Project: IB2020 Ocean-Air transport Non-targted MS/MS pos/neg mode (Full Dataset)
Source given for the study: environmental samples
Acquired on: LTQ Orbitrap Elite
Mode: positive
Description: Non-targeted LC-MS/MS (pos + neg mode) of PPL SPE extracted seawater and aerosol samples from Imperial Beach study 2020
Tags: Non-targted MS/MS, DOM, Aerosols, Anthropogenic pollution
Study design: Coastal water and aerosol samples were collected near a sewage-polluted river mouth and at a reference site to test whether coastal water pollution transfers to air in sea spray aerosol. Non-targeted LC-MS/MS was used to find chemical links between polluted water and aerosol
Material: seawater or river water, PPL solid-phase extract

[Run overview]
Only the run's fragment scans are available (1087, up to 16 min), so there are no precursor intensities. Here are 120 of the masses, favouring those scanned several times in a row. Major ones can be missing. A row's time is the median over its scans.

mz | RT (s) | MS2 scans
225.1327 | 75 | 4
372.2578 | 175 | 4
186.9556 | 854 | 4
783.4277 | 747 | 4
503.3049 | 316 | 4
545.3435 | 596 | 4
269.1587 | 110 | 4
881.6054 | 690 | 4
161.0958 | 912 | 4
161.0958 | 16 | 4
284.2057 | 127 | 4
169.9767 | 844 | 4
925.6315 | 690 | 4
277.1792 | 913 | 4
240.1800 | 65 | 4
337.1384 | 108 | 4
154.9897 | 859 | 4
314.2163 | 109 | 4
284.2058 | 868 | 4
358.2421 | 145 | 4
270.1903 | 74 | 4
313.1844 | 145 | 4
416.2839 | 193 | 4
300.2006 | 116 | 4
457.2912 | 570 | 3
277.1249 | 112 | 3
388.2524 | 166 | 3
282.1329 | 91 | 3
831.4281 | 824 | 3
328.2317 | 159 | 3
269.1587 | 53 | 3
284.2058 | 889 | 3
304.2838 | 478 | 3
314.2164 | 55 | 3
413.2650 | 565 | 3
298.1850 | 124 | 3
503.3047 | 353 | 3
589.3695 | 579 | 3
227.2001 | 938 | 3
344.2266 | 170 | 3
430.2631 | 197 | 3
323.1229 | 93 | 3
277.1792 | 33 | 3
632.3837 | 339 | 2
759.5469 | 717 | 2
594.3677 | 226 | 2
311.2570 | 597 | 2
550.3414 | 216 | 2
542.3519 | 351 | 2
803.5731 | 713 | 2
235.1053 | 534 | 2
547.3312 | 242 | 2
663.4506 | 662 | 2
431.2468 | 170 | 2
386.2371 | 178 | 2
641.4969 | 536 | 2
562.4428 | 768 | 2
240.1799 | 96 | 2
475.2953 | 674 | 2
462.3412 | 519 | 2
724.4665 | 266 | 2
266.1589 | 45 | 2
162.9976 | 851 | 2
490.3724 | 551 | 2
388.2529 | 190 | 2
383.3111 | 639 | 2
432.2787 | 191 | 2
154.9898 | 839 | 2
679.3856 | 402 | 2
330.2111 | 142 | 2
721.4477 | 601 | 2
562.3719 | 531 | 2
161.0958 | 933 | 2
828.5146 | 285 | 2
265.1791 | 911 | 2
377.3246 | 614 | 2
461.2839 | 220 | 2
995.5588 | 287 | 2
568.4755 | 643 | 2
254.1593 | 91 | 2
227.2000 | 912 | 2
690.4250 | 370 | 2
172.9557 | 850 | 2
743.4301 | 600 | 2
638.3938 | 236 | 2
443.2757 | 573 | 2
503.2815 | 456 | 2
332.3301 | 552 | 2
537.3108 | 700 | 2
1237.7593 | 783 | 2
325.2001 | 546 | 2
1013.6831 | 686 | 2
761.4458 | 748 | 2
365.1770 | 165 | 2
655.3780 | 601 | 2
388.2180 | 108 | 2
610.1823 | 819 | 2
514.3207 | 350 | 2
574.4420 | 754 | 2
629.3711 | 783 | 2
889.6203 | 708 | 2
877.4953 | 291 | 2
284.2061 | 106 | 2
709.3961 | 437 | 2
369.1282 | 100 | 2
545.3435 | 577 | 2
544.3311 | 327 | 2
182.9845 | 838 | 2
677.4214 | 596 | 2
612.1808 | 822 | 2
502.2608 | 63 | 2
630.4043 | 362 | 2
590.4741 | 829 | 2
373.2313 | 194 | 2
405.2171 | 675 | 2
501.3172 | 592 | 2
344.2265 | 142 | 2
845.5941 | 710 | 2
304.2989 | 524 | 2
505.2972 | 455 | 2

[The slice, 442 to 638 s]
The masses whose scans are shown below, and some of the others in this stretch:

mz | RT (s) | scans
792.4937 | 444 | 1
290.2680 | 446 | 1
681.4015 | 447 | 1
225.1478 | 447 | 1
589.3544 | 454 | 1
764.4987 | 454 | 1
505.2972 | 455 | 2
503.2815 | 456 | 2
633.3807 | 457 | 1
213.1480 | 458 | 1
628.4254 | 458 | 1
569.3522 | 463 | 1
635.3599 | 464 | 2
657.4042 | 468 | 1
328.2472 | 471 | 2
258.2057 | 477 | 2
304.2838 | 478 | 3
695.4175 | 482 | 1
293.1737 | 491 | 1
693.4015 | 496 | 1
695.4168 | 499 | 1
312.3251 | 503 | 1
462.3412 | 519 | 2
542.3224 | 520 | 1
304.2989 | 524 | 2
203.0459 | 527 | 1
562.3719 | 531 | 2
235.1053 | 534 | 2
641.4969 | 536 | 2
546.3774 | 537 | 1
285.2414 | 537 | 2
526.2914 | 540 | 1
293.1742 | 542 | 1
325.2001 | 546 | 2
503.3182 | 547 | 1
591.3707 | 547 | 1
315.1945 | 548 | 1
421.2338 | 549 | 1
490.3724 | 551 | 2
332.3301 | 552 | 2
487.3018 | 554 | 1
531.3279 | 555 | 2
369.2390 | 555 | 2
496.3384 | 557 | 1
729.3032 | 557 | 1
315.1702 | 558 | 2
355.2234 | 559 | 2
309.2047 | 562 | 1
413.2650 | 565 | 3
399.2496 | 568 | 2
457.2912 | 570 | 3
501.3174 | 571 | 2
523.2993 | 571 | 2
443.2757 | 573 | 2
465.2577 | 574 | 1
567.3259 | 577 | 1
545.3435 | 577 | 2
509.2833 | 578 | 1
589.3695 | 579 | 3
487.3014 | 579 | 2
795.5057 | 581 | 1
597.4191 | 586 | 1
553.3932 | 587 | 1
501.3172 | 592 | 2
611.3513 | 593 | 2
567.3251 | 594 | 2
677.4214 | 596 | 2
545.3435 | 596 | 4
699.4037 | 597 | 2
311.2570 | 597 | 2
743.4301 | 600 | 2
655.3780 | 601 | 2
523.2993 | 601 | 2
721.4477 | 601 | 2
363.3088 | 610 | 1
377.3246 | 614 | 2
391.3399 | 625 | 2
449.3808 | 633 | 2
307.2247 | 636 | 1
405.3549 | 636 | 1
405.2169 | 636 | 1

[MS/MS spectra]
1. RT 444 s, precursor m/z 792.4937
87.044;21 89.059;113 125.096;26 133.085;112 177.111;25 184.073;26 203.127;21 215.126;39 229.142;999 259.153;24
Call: Ion C36H74NO17+, likely [M+NH4]+ of C36H70O17; structure open.
Peak assignments:
- m/z 229.142 C12H21O4+
- m/z 133.085 C6H13O3+
- m/z 89.059 C4H9O2+
Ranked candidates for C36H70O17 [M+NH4]+:
- COC(=O)CCCCCCCC(=O)OCCOCCOCCOCCOCCOCCOCCOCCOCCOCCOCCOCCOCCO (in silico): 0.13
- O=C(O)CCCCCCCCC(=O)OCCOCCOCCOCCOCCOCCOCCOCCOCCOCCOCCOCCOCCO (in silico): 0.03
- other: 0.84

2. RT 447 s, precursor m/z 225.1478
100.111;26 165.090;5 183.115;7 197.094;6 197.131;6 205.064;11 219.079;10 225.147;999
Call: Ion formula C13H21O3+; adduct and structure open. A better scan would help confirm this.

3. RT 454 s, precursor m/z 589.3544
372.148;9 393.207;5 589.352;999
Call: Ion formula C28H54NaO11+; adduct and structure open. Another ion of the same compound would help confirm this.

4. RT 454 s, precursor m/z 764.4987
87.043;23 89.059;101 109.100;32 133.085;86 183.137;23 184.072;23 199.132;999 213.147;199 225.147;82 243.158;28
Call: Best ion formula, uncertain: C35H74NO16+. A better scan would help confirm this.
Peak assignments:
- m/z 225.147 C13H21O3+
- m/z 213.147 C12H21O3+
- m/z 199.132 C11H19O3+
- m/z 133.085 C6H13O3+
- m/z 89.059 C4H9O2+

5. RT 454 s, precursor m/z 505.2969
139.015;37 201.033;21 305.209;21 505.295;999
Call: Best ion formula, uncertain: C23H46NaO10+. Another ion of the same compound would help confirm this.

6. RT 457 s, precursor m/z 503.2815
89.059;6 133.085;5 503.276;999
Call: Best ion formula, uncertain: C23H44NaO10+. Another ion of the same compound would help confirm this.
Peak assignments:
- m/z 503.276 precursor
- m/z 133.085 C6H13O3+
- m/z 89.059 C4H9O2+

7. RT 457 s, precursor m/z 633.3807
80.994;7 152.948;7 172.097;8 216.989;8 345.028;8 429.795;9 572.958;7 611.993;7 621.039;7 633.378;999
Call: Ion formula C30H58NaO12+; adduct and structure open. Another ion of the same compound would help confirm this.

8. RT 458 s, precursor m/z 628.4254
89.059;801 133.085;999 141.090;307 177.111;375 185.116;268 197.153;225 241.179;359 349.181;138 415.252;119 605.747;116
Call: Ion C30H62NO12+, likely [M+NH4]+ of C30H58O12; structure open.
Peak assignments:
- m/z 415.252 C18H39O10+
- m/z 197.153 C12H21O2+
- m/z 185.116 C10H17O3+
- m/z 177.111 C8H17O4+
- m/z 141.090 C8H13O2+
- m/z 133.085 C6H13O3+
- m/z 89.059 C4H9O2+

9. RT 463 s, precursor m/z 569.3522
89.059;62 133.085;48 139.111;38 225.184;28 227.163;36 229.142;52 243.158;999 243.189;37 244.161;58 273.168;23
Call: Best ion formula, uncertain: C27H53O12+.
Peak assignments:
- m/z 243.158 C13H23O4+
- m/z 229.142 C12H21O4+
- m/z 133.085 C6H13O3+
- m/z 89.059 C4H9O2+
Ranked candidates for C27H52O12 [M+H]+:
- COC(=O)CCCCCCCCC(=O)OCCOCCOCCOCCOCCOCCOCCOCCO (in silico): 0.10
- other: 0.90

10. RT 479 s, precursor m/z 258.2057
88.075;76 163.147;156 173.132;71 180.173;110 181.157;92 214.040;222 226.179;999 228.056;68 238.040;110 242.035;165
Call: Ion C14H28NO3+, likely [M+H]+ of C14H27NO3; structure open. A better scan would help confirm this.
Peak assignments:
- m/z 226.179 C13H24NO2+
- m/z 181.157 C12H21O+
- m/z 180.173 C12H22N+
- m/z 173.132 C13H17+
- m/z 163.147 C12H19+
- m/z 88.075 C4H10NO+

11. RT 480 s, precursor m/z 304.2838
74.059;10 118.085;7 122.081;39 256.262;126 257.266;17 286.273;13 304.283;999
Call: [M+H]+ of C17H37NO3; a weak lead is N,N-bis(2-hydroxyethyl)tridecan-1-amine oxide, CCCCCCCCCCCCC[N+]([O-])(CCO)CCO or something close to it. Likely class: Organonitrogen compounds.
Peak assignments:
- m/z 304.283 precursor
- m/z 286.273 C17H36NO2+
- m/z 256.262 C16H34NO+
- m/z 122.081 C4H12NO3+
- m/z 118.085 C5H12NO2+
- m/z 74.059 C3H8NO+

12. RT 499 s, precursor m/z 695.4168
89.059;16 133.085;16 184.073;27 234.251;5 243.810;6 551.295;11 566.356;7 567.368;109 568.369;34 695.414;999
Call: [M+Na]+ of C32H64O14, probably CCCCCCCC(=O)OCCOCCOCCOCCOCCOCCOCCOCCOCCOCCOCCOCCO. Likely class: Fatty Acyls. Another ion of the same compound would help confirm this.
Peak assignments:
- m/z 695.414 precursor
- m/z 567.368 C28H55O11+
- m/z 133.085 C6H13O3+
- m/z 89.059 C4H9O2+

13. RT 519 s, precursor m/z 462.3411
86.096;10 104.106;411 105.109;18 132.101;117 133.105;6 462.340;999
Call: [M+H]+ of C24H47NO7; a weak lead is LDGCC 14:0, CCCCCCCCCCCCCC(=O)OCC(O)COC(OCC[N+](C)(C)C)C(=O)[O-] or something close to it.
Peak assignments:
- m/z 462.340 precursor
- m/z 132.101 C6H14NO2+
- m/z 104.106 C5H14NO+

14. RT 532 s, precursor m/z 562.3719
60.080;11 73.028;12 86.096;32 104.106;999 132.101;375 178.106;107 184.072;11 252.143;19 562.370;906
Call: [M+H]+ of C32H51NO7; a weak lead is LDGCC 22:6, CCC=CCC=CCC=CCC=CCC=CCC=CCCC(=O)OCC(O)COC(OCC[N+](C)(C)C)C(=O)[O-] or something close to it.
Peak assignments:
- m/z 562.370 precursor
- m/z 178.106 C7H16NO4+
- m/z 132.101 C6H14NO2+
- m/z 104.106 C5H14NO+

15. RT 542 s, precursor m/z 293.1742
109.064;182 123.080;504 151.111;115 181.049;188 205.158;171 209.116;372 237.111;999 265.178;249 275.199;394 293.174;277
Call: Ion formula C17H25O4+; adduct and structure open. A better scan would help confirm this.
Peak assignments:
- m/z 293.174 precursor
- m/z 265.178 C16H25O3+
- m/z 237.111 C13H17O4+
- m/z 209.116 C12H17O3+
- m/z 205.158 C14H21O+
- m/z 181.049 C9H9O4+
- m/z 151.111 C10H15O+
- m/z 123.080 C8H11O+
- m/z 109.064 C7H9O+

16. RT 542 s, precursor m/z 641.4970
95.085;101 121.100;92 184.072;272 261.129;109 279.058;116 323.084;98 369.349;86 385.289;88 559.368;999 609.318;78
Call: Best ion formula, uncertain: C37H69O8+. A better scan would help confirm this.

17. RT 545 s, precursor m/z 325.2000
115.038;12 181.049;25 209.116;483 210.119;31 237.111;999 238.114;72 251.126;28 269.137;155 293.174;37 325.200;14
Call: Ion C18H29O5+, likely [M+H]+ of C18H28O5; structure open.
Peak assignments:
- m/z 325.200 precursor
- m/z 269.137 C14H21O5+
- m/z 237.111 C13H17O4+
- m/z 209.116 C12H17O3+

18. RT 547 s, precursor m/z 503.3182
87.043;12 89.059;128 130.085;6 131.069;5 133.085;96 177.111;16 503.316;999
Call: Low-mass fragments fit 133.085 C6H13O3+, 89.059 C4H9O2+, 87.043 C4H7O2+. Possible markers: 133.085 (polyethylene glycol unit), 89.059 (polyethylene glycol unit). Candidate ion formulas, none certain: C26H47O9+, score 0.20.

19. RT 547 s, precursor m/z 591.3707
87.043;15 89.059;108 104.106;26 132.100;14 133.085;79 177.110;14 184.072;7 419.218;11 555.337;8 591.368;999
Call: Ion C28H56NaO11+, likely [M+Na]+ of C28H56O11; structure open. Another ion of the same compound would help confirm this.
Peak assignments:
- m/z 591.368 precursor
- m/z 177.110 C8H17O4+
- m/z 133.085 C6H13O3+
- m/z 89.059 C4H9O2+
- m/z 87.043 C4H7O2+

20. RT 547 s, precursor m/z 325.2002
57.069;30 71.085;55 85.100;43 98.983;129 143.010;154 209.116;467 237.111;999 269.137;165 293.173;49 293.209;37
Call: Best ion formula, uncertain: C18H29O5+. A better scan would help confirm this.
Peak assignments:
- m/z 293.173 C17H25O4+
- m/z 269.137 C14H21O5+
- m/z 237.111 C13H17O4+
- m/z 209.116 C12H17O3+
- m/z 85.100 C6H13+
- m/z 71.085 C5H11+
Ranked candidates for C18H28O5 [M+H]+:
- CC(=O)OCC12C(OC(C)=O)CCC(C)(C)C1CCCC21CO1: 0.08
- Hymeglusin, CC(=CC(=O)O)C=C(C)CC(C)CCCCC1OC(=O)C1CO: 0.04
- other: 0.88

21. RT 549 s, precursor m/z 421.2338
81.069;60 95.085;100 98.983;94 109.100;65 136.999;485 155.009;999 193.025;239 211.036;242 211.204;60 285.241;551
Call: Likely the lipid LPG 14:0 (C20H41O9P, [M+H-2H2O]+).
Peak assignments:
- m/z 285.241 C17H33O3+
- m/z 211.204 C14H27O+
- m/z 211.036 C6H12O6P+
- m/z 193.025 C6H10O5P+
- m/z 155.009 C3H8O5P+
- m/z 136.999 C3H6O4P+
- m/z 109.100 C8H13+
- m/z 98.983 H4O4P+
- m/z 95.085 C7H11+
- m/z 81.069 C6H9+

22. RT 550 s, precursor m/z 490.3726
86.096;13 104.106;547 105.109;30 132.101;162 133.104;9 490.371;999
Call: Likely LDGCC 16:0, CCCCCCCCCCCCCCCC(=O)OCC(O)COC(OCC[N+](C)(C)C)C(=O)[O-] or a close isomer (C26H51NO7, [M+H]+).
Peak assignments:
- m/z 490.371 precursor
- m/z 132.101 C6H14NO2+
- m/z 104.106 C5H14NO+

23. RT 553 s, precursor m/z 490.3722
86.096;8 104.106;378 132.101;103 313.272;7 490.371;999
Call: Likely LDGCC 16:0, CCCCCCCCCCCCCCCC(=O)OCC(O)COC(OCC[N+](C)(C)C)C(=O)[O-] or a close isomer (C26H51NO7, [M+H]+).
Peak assignments:
- m/z 490.371 precursor
- m/z 132.101 C6H14NO2+
- m/z 104.106 C5H14NO+

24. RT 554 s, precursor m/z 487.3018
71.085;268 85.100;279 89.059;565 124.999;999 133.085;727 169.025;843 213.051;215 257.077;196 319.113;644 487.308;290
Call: [M+H]+ of C22H47O9P; a weak lead is CCCCCCCCCCCCOCCOCCOCCOCCOCCOP(=O)(O)O or something close to it. Likely class: Organic phosphoric acids and derivatives.
Peak assignments:
- m/z 319.113 C10H24O9P+
- m/z 257.077 C8H18O7P+
- m/z 213.051 C6H14O6P+
- m/z 169.025 C4H10O5P+
- m/z 133.085 C6H13O3+
- m/z 124.999 C2H6O4P+
- m/z 89.059 C4H9O2+
- m/z 85.100 C6H13+
- m/z 71.085 C5H11+

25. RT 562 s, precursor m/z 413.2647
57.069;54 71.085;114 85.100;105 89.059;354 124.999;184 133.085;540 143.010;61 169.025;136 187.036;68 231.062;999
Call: [M+H]+ of C19H41O7P; a weak lead is 2-[2-(2-tridecoxyethoxy)ethoxy]ethyl dihydrogen phosphate, CCCCCCCCCCCCCOCCOCCOCCOP(=O)(O)O or something close to it. Likely class: Organic phosphoric acids and derivatives.
Peak assignments:
- m/z 231.062 C6H16O7P+
- m/z 187.036 C4H12O6P+
- m/z 169.025 C4H10O5P+
- m/z 143.010 C2H8O5P+
- m/z 133.085 C6H13O3+
- m/z 124.999 C2H6O4P+
- m/z 89.059 C4H9O2+
- m/z 85.100 C6H13+
- m/z 71.085 C5H11+
- m/z 57.069 C4H9+
Ranked candidates for C19H41O7P [M+H]+:
- 2-[2-(2-tridecoxyethoxy)ethoxy]ethyl dihydrogen phosphate, CCCCCCCCCCCCCOCCOCCOCCOP(=O)(O)O: 0.37
- CC(C)CCCCCCCCCCOCCOCCOCCOP(=O)(O)O: 0.23
- CCCCCCCCCCCCCOP(=O)(O)OCCOCCOCCO: 0.03
- other: 0.37

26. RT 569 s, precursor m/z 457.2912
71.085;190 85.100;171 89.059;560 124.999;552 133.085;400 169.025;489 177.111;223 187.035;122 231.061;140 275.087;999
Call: [M+H]+ of C21H45O8P; a weak lead is CCCCCCCCCCCCCOCCOCCOCCOCCOP(=O)(O)O or something close to it. Likely class: Organic phosphoric acids and derivatives.
Peak assignments:
- m/z 275.087 C8H20O8P+
- m/z 231.061 C6H16O7P+
- m/z 187.035 C4H12O6P+
- m/z 177.111 C8H17O4+
- m/z 169.025 C4H10O5P+
- m/z 133.085 C6H13O3+
- m/z 124.999 C2H6O4P+
- m/z 89.059 C4H9O2+
- m/z 85.100 C6H13+
- m/z 71.085 C5H11+
Ranked candidates for C21H45O8P [M+H]+:
- CCCCCCCCCCCCCOCCOCCOCCOCCOP(=O)(O)O: 0.32
- CC(C)CCCCCCCCCCOCCOCCOCCOCCOP(=O)(O)O (in silico): 0.03
- other: 0.65

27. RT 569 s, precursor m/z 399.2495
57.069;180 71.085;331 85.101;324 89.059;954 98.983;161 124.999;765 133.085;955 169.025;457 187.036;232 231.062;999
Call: [M+H]+ of C18H39O7P; a weak lead is 2-[2-(2-dodecoxyethoxy)ethoxy]ethyl dihydrogen phosphate, CCCCCCCCCCCCOCCOCCOCCOP(=O)(O)O or something close to it. Likely class: Organic phosphoric acids and derivatives.
Peak assignments:
- m/z 231.062 C6H16O7P+
- m/z 187.036 C4H12O6P+
- m/z 169.025 C4H10O5P+
- m/z 133.085 C6H13O3+
- m/z 124.999 C2H6O4P+
- m/z 98.983 H4O4P+
- m/z 89.059 C4H9O2+
- m/z 85.101 C6H13+
- m/z 71.085 C5H11+
- m/z 57.069 C4H9+
Ranked candidates for C18H39O7P [M+H]+:
- 2-[2-(2-dodecoxyethoxy)ethoxy]ethyl dihydrogen phosphate, CCCCCCCCCCCCOCCOCCOCCOP(=O)(O)O: 0.39
- other: 0.61

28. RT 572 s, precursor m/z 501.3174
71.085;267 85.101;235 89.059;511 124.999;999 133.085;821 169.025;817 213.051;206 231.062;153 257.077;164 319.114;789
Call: [M+H]+ of C23H49O9P; a weak lead is CCCCCCCCCCCCCOCCOCCOCCOCCOCCOP(=O)(O)O or something close to it. Likely class: Organic phosphoric acids and derivatives.
Peak assignments:
- m/z 319.114 C10H24O9P+
- m/z 257.077 C8H18O7P+
- m/z 231.062 C6H16O7P+
- m/z 213.051 C6H14O6P+
- m/z 169.025 C4H10O5P+
- m/z 133.085 C6H13O3+
- m/z 124.999 C2H6O4P+
- m/z 89.059 C4H9O2+
- m/z 85.101 C6H13+
- m/z 71.085 C5H11+
Ranked candidates for C23H49O9P [M+H]+:
- CCCCCCCCCCCCCOCCOCCOCCOCCOCCOP(=O)(O)O: 0.21
- other: 0.79

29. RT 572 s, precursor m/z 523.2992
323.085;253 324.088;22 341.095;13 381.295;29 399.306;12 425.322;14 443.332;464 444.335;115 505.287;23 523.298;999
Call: Comes out with scan 28, and together they fit one molecule, C23H49O9P, as [M+H]+ there and [M+Na]+ here. That would make the ion C23H49NaO9P+.
Peak assignments:
- m/z 523.298 precursor
- m/z 505.287 C23H47NaO8P+
- m/z 443.332 C23H48NaO6+
- m/z 381.295 C21H42NaO4+
- m/z 323.085 C10H21NaO8P+
Ranked candidates for C23H49O9P [M+Na]+:
- CCCCCCCCCCCCCOCCOCCOCCOCCOCCOP(=O)(O)O: 0.32
- CC(C)CCCCCCCCCCOCCOCCOCCOCCOCCOP(=O)(O)O (in silico): 0.05
- other: 0.63

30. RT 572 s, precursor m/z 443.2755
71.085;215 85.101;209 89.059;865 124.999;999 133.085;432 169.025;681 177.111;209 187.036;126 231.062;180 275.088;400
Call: [M+H]+ of C20H43O8P; a weak lead is CCCCCCCCCCCCOCCOCCOCCOCCOP(=O)(O)O or something close to it. Likely class: Organic phosphoric acids and derivatives.
Peak assignments:
- m/z 275.088 C8H20O8P+
- m/z 231.062 C6H16O7P+
- m/z 187.036 C4H12O6P+
- m/z 177.111 C8H17O4+
- m/z 169.025 C4H10O5P+
- m/z 133.085 C6H13O3+
- m/z 124.999 C2H6O4P+
- m/z 89.059 C4H9O2+
- m/z 85.101 C6H13+
- m/z 71.085 C5H11+

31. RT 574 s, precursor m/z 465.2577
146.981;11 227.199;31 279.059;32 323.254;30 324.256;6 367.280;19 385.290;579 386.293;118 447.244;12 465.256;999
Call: Appears at about the same time as scan 30, and the two masses fit one molecule, C20H43O8P, as [M+H]+ there and [M+Na]+ here. Likely CCCCCCCCCCCCOCCOCCOCCOCCOP(=O)(O)O or a close isomer (C20H43O8P, [M+Na]+). Likely class: Organic phosphoric acids and derivatives.
Peak assignments:
- m/z 465.256 precursor
- m/z 385.290 C20H42NaO5+
- m/z 323.254 C18H36NaO3+
- m/z 279.059 C8H17NaO7P+
- m/z 227.199 C14H27O2+

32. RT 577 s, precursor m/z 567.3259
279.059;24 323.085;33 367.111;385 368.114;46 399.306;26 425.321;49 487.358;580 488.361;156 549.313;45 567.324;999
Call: Best ion formula, uncertain: C25H53NaO10P+.
Peak assignments:
- m/z 567.324 precursor
- m/z 549.313 C25H51NaO9P+
- m/z 487.358 C25H52NaO7+
- m/z 425.321 C23H46NaO5+
- m/z 367.111 C12H25NaO9P+
- m/z 323.085 C10H21NaO8P+
- m/z 279.059 C8H17NaO7P+
Ranked candidates for C25H53O10P [M+Na]+:
- CCCCCCCCCCCCCOCCOCCOCCOCCOCCOCCOP(=O)(O)O: 0.33
- CC(C)CCCCCCCCCCOCCOCCOCCOCCOCCOCCOP(=O)(O)O: 0.05
- other: 0.62

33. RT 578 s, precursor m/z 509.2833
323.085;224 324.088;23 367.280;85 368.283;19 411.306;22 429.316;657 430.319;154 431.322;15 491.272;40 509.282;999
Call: [M+Na]+ of C22H47O9P; a weak lead is CCCCCCCCCCCCOCCOCCOCCOCCOCCOP(=O)(O)O or something close to it.
Peak assignments:
- m/z 509.282 precursor
- m/z 491.272 C22H45NaO8P+
- m/z 429.316 C22H46NaO6+
- m/z 367.280 C20H40NaO4+
- m/z 323.085 C10H21NaO8P+

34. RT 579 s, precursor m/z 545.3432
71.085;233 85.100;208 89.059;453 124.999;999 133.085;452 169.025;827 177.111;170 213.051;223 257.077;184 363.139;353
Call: [M+H]+ of C25H53O10P; a weak lead is CCCCCCCCCCCCCOCCOCCOCCOCCOCCOCCOP(=O)(O)O or something close to it. Likely class: Organic phosphoric acids and derivatives.
Peak assignments:
- m/z 363.139 C12H28O10P+
- m/z 257.077 C8H18O7P+
- m/z 213.051 C6H14O6P+
- m/z 177.111 C8H17O4+
- m/z 169.025 C4H10O5P+
- m/z 133.085 C6H13O3+
- m/z 124.999 C2H6O4P+
- m/z 89.059 C4H9O2+
- m/z 85.100 C6H13+
- m/z 71.085 C5H11+
Ranked candidates for C25H53O10P [M+H]+:
- CCCCCCCCCCCCCOCCOCCOCCOCCOCCOCCOP(=O)(O)O: 0.18
- CC(C)CCCCCCCCCCOCCOCCOCCOCCOCCOCCOP(=O)(O)O: 0.08
- other: 0.74

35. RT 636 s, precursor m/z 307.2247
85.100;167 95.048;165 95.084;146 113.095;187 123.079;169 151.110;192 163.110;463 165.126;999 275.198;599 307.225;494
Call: Ion C19H31O3+, likely [M+H]+ of C19H30O3; structure open. Likely class: Fatty Acyls.
Peak assignments:
- m/z 307.225 precursor
- m/z 275.198 C18H27O2+
- m/z 165.126 C11H17O+
- m/z 163.110 C11H15O+
- m/z 151.110 C10H15O+
- m/z 123.079 C8H11O+
- m/z 113.095 C7H13O+
- m/z 95.084 C7H11+
- m/z 95.048 C6H7O+
- m/z 85.100 C6H13+

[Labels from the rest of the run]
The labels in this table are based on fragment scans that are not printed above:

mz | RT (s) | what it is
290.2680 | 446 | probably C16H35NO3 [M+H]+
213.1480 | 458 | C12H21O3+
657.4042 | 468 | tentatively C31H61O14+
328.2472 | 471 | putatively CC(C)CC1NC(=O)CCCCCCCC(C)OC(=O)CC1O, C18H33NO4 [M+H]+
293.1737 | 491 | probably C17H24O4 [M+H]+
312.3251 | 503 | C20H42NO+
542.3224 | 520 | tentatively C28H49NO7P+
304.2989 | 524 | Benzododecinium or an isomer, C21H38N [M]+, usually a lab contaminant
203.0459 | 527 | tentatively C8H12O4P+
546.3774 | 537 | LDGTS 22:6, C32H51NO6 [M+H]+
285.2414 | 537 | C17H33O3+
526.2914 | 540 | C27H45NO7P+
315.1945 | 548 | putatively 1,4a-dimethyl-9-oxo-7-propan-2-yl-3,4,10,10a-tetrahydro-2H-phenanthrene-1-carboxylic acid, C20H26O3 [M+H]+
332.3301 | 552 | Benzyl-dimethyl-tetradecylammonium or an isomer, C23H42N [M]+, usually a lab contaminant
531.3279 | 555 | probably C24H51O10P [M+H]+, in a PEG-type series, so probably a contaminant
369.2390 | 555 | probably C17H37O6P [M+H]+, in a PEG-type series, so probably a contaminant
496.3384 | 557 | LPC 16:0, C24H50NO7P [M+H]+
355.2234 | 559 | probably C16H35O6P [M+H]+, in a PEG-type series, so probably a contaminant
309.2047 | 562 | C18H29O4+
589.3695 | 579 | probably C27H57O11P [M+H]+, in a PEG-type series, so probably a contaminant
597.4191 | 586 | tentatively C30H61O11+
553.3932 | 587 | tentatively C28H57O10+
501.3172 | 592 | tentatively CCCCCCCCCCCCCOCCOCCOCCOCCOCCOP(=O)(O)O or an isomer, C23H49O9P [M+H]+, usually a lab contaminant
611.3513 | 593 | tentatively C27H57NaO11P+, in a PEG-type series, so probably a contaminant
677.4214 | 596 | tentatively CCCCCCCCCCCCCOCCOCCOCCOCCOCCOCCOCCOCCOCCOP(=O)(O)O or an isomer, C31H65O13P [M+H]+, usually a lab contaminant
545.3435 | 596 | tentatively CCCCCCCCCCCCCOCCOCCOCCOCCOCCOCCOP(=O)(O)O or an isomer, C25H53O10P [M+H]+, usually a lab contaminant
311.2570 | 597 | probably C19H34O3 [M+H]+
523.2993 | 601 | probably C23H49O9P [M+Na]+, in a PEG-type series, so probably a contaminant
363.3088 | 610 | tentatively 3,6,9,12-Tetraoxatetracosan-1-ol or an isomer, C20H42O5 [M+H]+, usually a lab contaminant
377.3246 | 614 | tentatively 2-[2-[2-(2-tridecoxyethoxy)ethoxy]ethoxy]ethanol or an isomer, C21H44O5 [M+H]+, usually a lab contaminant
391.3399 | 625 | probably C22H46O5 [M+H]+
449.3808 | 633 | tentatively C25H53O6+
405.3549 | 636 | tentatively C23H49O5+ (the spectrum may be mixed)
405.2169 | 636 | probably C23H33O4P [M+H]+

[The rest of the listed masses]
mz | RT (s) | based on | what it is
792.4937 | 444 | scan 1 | probably C36H70O17 [M+NH4]+
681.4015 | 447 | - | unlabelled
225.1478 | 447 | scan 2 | probably C13H21O3+
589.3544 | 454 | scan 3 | probably C28H54NaO11+
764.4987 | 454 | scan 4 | tentatively C35H74NO16+
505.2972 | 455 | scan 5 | tentatively C23H46NaO10+
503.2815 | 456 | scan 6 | tentatively C23H44NaO10+
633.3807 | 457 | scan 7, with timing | probably [M+Na]+ of the molecule that gives 628.4254 (C30H58O12)
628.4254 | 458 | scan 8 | probably C30H58O12 [M+NH4]+
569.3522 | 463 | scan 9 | tentatively C27H53O12+
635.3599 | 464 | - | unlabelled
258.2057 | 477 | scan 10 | probably C14H27NO3 [M+H]+
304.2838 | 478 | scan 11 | tentatively N,N-bis(2-hydroxyethyl)tridecan-1-amine oxide or an isomer, C17H37NO3 [M+H]+, usually a lab contaminant
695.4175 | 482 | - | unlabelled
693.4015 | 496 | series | probably an ethoxylated polymer, one of a series with steps of C2H4O
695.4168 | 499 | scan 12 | likely CCCCCCCC(=O)OCCOCCOCCOCCOCCOCCOCCOCCOCCOCCOCCOCCO, C32H64O14 [M+Na]+, usually a lab contaminant
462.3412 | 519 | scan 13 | tentatively LDGCC 14:0 or an isomer, C24H47NO7 [M+H]+
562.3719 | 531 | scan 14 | tentatively LDGCC 22:6 or an isomer, C32H51NO7 [M+H]+
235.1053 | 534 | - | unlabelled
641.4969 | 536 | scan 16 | tentatively C37H69O8+
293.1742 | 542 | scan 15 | probably C17H25O4+
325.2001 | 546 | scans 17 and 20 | probably C18H28O5 [M+H]+
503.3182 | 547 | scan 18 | unlabelled
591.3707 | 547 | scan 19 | probably C28H56O11 [M+Na]+
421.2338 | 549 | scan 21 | likely LPG 14:0, C20H41O9P [M+H-2H2O]+
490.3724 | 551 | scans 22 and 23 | likely LDGCC 16:0 or an isomer, C26H51NO7 [M+H]+
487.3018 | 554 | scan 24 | tentatively CCCCCCCCCCCCOCCOCCOCCOCCOCCOP(=O)(O)O or an isomer, C22H47O9P [M+H]+, usually a lab contaminant
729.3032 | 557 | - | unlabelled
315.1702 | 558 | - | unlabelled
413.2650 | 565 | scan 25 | tentatively 2-[2-(2-tridecoxyethoxy)ethoxy]ethyl dihydrogen phosphate or an isomer, C19H41O7P [M+H]+, usually a lab contaminant
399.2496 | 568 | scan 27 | tentatively 2-[2-(2-dodecoxyethoxy)ethoxy]ethyl dihydrogen phosphate or an isomer, C18H39O7P [M+H]+, usually a lab contaminant
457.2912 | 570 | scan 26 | tentatively CCCCCCCCCCCCCOCCOCCOCCOCCOP(=O)(O)O or an isomer, C21H45O8P [M+H]+, usually a lab contaminant
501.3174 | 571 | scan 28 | tentatively CCCCCCCCCCCCCOCCOCCOCCOCCOCCOP(=O)(O)O or an isomer, C23H49O9P [M+H]+, usually a lab contaminant
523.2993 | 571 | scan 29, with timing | probably [M+Na]+ of the molecule that gives 501.3174 (tentatively CCCCCCCCCCCCCOCCOCCOCCOCCOCCOP(=O)(O)O or an isomer), usually a lab contaminant
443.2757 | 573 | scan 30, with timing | probably [M+H]+ of the molecule that gives 465.2577 (likely CCCCCCCCCCCCOCCOCCOCCOCCOP(=O)(O)O or an isomer), usually a lab contaminant
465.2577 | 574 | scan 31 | likely CCCCCCCCCCCCOCCOCCOCCOCCOP(=O)(O)O or an isomer, C20H43O8P [M+Na]+, usually a lab contaminant
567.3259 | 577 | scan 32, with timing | probably [M+Na]+ of the molecule that gives 545.3435 (tentatively CCCCCCCCCCCCCOCCOCCOCCOCCOCCOCCOP(=O)(O)O or an isomer), usually a lab contaminant
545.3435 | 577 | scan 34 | tentatively CCCCCCCCCCCCCOCCOCCOCCOCCOCCOCCOP(=O)(O)O or an isomer, C25H53O10P [M+H]+, usually a lab contaminant
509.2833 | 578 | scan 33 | tentatively CCCCCCCCCCCCOCCOCCOCCOCCOCCOP(=O)(O)O or an isomer, C22H47O9P [M+Na]+, usually a lab contaminant
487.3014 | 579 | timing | probably [M+H]+ of the molecule that gives 509.2833 (tentatively CCCCCCCCCCCCOCCOCCOCCOCCOCCOP(=O)(O)O or an isomer), usually a lab contaminant
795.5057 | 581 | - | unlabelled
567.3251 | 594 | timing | probably [M+Na]+ of the molecule that gives 545.3435 (tentatively CCCCCCCCCCCCCOCCOCCOCCOCCOCCOCCOP(=O)(O)O or an isomer), usually a lab contaminant
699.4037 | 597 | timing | probably [M+Na]+ of the molecule that gives 677.4214 (C31H65O13P), usually a lab contaminant
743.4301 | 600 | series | probably an ethoxylated polymer, one of a series with steps of C2H4O
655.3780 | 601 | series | probably an ethoxylated polymer, one of a series with steps of C2H4O
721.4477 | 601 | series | probably an ethoxylated polymer, one of a series with steps of C2H4O
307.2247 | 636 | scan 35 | probably C19H30O3 [M+H]+

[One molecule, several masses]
- At 458 s, 2 masses probably come from one molecule, C30H58O12: 628.4254 [M+NH4]+ and 633.3807 [M+Na]+.
- At 571 s, 2 masses probably come from one molecule, tentatively CCCCCCCCCCCCCOCCOCCOCCOCCOCCOP(=O)(O)O or an isomer (C23H49O9P), usually a lab contaminant: 501.3174 [M+H]+ and 523.2993 [M+Na]+.
- At 574 s, 2 masses probably come from one molecule, likely CCCCCCCCCCCCOCCOCCOCCOCCOP(=O)(O)O or an isomer (C20H43O8P), usually a lab contaminant: 465.2577 [M+Na]+ and 443.2757 [M+H]+.
- At 577 s, 2 masses probably come from one molecule, tentatively CCCCCCCCCCCCCOCCOCCOCCOCCOCCOCCOP(=O)(O)O or an isomer (C25H53O10P), usually a lab contaminant: 545.3435 [M+H]+ and 567.3259 [M+Na]+.
- At 578 s, 2 masses probably come from one molecule, tentatively CCCCCCCCCCCCOCCOCCOCCOCCOCCOP(=O)(O)O or an isomer (C22H47O9P), usually a lab contaminant: 509.2833 [M+Na]+ and 487.3014 [M+H]+.
- At 596 s, 2 masses probably come from one molecule, tentatively CCCCCCCCCCCCCOCCOCCOCCOCCOCCOCCOCCOCCOCCOP(=O)(O)O or an isomer (C31H65O13P), usually a lab contaminant: 677.4214 [M+H]+ and 699.4037 [M+Na]+.
- At 596 s, 2 masses probably come from one molecule, tentatively CCCCCCCCCCCCCOCCOCCOCCOCCOCCOCCOP(=O)(O)O or an isomer (C25H53O10P), usually a lab contaminant: 545.3435 [M+H]+ and 567.3251 [M+Na]+.